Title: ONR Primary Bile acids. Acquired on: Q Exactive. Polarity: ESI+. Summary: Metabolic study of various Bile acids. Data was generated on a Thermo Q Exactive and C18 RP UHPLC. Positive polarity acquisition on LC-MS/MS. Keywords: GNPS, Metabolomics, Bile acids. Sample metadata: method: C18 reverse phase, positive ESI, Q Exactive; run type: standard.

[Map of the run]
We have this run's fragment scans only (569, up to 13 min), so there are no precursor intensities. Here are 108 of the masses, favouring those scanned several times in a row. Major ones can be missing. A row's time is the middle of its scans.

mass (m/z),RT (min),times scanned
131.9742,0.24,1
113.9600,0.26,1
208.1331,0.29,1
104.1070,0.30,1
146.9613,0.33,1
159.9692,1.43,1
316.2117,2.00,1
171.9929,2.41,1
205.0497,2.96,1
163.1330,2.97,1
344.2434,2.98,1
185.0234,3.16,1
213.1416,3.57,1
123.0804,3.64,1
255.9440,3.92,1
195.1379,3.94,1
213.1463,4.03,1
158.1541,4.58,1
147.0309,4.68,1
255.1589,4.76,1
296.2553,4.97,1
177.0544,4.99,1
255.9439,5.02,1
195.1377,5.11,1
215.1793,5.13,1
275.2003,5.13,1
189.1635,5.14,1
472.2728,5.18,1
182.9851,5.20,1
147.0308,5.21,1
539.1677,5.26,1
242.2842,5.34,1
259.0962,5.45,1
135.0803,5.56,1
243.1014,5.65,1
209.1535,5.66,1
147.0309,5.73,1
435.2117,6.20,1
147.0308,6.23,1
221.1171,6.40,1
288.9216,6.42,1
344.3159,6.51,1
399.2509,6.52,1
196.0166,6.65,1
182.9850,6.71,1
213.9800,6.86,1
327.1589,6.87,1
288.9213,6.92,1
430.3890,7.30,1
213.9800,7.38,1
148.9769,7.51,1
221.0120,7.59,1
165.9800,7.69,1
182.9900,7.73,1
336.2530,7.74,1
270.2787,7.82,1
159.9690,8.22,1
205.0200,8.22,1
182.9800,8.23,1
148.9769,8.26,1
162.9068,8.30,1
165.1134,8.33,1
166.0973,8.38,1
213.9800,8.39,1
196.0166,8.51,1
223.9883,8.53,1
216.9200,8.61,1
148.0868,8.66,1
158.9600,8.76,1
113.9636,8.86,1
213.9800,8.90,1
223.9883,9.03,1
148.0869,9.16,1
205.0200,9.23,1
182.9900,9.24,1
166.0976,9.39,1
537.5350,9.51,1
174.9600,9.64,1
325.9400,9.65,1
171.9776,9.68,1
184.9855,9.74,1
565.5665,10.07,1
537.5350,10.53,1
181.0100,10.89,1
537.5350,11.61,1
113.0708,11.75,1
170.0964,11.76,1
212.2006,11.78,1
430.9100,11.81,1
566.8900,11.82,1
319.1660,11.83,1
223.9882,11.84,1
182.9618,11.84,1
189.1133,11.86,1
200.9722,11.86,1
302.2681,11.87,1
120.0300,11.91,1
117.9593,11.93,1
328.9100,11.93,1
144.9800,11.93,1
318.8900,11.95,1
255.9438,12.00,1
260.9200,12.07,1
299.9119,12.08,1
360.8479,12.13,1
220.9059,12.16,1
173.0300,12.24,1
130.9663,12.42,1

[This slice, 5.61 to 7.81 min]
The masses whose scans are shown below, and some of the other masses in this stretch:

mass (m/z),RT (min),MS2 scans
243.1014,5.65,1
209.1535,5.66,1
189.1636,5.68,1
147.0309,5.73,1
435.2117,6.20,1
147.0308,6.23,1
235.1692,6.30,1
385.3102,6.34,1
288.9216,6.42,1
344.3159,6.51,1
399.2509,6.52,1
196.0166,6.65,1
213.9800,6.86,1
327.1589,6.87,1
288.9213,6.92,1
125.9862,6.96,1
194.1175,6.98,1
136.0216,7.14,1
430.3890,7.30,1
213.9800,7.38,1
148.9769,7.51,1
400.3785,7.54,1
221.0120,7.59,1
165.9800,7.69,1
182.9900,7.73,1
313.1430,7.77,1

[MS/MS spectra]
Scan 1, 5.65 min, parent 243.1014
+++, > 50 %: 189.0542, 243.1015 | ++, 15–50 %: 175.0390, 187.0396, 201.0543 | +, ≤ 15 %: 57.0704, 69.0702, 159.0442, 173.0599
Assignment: Composition C15H15O3+; not identified further. Likely class: Coumarins and derivatives.
Assigned peaks: 243.1015 precursor; 201.0543 C12H9O3+ loss of C3H6; 189.0542 C11H9O3+ loss of C4H6; 187.0396 C11H7O3+ loss of C4H8; 175.0390 C10H7O3+ loss of C5H8; 173.0599 C11H9O2+ loss of C4H6O; 159.0442 C10H7O2+ loss of C5H8O; 69.0702 C5H9+; 57.0704 C4H9+

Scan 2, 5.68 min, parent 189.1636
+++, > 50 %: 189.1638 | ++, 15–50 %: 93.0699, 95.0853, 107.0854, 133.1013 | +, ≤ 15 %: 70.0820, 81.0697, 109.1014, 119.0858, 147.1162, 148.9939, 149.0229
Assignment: Composition C14H21+; not identified further.
Assigned peaks: 189.1638 precursor; 147.1162 C11H15+ loss of C3H6; 133.1013 C10H13+ loss of C4H8; 119.0858 C9H11+ loss of C5H10; 109.1014 C8H13+ loss of C6H8; 107.0854 C8H11+ loss of C6H10; 95.0853 C7H11+ loss of C7H10; 93.0699 C7H9+ loss of C7H12; 81.0697 C6H9+

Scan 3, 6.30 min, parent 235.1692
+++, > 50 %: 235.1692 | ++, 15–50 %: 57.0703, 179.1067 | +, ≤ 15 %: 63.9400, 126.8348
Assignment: C15H23O2+; most likely C15H22O2 as [M+H]+. No structure assigned.
Assigned peaks: 235.1692 precursor; 179.1067 C11H15O2+ loss of C4H8; 57.0703 C4H9+
Structure candidates for C15H22O2 [M+H]+, most likely first: 3,5-Ditert-butyl-4-hydroxybenzaldehyde, CC(C)(C)c1cc(C=O)cc(C(C)(C)C)c1O: 41%; 3,5-Di-tert-butylsalicylaldehyde, CC(C)(C)c1cc(C=O)c(O)c(C(C)(C)C)c1: 7%; 1-(4-butoxyphenyl)pentan-1-one, CCCCOc1ccc(C(=O)CCCC)cc1: 6%; something else: 46%

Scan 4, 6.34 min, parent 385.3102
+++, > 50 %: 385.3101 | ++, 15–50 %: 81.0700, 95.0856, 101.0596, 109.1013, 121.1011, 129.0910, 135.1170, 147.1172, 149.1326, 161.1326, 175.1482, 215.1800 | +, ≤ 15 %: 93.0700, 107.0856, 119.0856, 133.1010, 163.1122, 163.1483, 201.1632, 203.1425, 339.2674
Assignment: Composition C26H41O2+; not identified further.
Assigned peaks: 385.3101 precursor; 339.2674 C24H35O+ loss of C2H6O; 215.1800 C16H23+; 203.1425 C14H19O+; 201.1632 C15H21+; 175.1482 C13H19+; 163.1483 C12H19+; 163.1122 C11H15O+; 161.1326 C12H17+; 149.1326 C11H17+; 147.1172 C11H15+; 135.1170 C10H15+; 133.1010 C10H13+; 129.0910 C7H13O2+; 121.1011 C9H13+; 119.0856 C9H11+; 109.1013 C8H13+; 107.0856 C8H11+; 101.0596 C5H9O2+; 95.0856 C7H11+; 93.0700 C7H9+; 81.0700 C6H9+

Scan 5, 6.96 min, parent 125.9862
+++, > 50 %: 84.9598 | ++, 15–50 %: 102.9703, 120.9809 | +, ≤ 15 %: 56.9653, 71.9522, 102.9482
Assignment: Probably not a sample metabolite as such: calcium adduct ion, CaC3H4NO2+.

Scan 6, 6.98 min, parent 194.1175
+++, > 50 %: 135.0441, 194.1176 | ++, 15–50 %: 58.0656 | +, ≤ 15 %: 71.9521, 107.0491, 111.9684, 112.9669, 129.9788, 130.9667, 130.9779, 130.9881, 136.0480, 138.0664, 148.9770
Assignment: C11H16NO2+; most likely C11H16NO2 as [M]+. No structure assigned. A better scan would help confirm this.
Assigned peaks: 194.1176 precursor; 135.0441 C8H7O2+ loss of C3H9N; 107.0491 C7H7O+ loss of C4H9NO; 58.0656 C3H8N+
Structure candidates for C11H16NO2 [M]+, most likely first: (4-carboxyphenyl)methyl-trimethylazanium, C[N+](C)(C)Cc1ccc(C(=O)O)cc1: 43%; (3-carboxyphenyl)methyl-trimethylazanium, C[N+](C)(C)Cc1cccc(C(=O)O)c1: 3%; something else: 54%

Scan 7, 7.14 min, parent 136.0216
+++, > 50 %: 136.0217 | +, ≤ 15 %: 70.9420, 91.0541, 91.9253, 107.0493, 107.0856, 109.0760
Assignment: Likely inorganic or metal-containing ion. A better scan would help confirm this.

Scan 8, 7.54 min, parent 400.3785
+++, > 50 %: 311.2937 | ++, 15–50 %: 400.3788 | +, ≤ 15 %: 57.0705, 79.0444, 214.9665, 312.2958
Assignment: Composition C24H50NO3+; not identified further.
Assigned peaks: 400.3788 precursor; 311.2937 C20H39O2+ loss of C4H11NO; 57.0705 C4H9+
Structure candidates for C24H50NO3 [M]+, most likely first: 2-hydroxyethyl-dimethyl-(2-octadecanoyloxyethyl)azanium, CCCCCCCCCCCCCCCCCC(=O)OCC[N+](C)(C)CCO: 42%; something else: 58%

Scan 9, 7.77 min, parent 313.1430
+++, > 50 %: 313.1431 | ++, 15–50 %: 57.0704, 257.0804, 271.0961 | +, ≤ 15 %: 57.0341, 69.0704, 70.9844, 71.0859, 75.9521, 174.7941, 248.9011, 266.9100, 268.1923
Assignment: Composition C19H21O4+; not identified further.
Assigned peaks: 313.1431 precursor; 271.0961 C16H15O4+ loss of C3H6; 257.0804 C15H13O4+ loss of C4H8; 71.0859 C5H11+; 69.0704 C5H9+; 57.0704 C4H9+; 57.0341 C3H5O+

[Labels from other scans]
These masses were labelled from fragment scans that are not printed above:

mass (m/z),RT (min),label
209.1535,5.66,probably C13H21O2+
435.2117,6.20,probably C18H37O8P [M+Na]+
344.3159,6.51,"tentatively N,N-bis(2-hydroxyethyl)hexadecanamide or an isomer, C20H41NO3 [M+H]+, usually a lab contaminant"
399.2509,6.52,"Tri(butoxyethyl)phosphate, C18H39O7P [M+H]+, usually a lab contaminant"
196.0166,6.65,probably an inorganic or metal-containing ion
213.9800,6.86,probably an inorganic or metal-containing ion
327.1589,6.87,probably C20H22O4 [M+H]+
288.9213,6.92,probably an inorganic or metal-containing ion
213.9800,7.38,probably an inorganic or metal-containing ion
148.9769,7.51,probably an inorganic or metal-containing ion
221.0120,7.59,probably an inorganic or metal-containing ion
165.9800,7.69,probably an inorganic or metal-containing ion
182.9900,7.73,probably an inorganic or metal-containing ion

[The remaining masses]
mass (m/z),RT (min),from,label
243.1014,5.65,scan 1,C15H15O3+
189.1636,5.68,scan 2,C14H21+
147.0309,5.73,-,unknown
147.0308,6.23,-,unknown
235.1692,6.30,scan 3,probably C15H22O2 [M+H]+
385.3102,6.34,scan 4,C26H41O2+
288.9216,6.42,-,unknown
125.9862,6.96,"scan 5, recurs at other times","probably a calcium adduct ion (perhaps background, or a peak's tail)"
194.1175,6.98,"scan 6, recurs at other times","probably C11H16NO2 [M]+ (perhaps background, or a peak's tail)"
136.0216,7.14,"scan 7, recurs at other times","probably an inorganic or metal-containing ion (perhaps background, or a peak's tail)"
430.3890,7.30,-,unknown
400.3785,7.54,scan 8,C24H50NO3+
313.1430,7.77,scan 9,C19H21O4+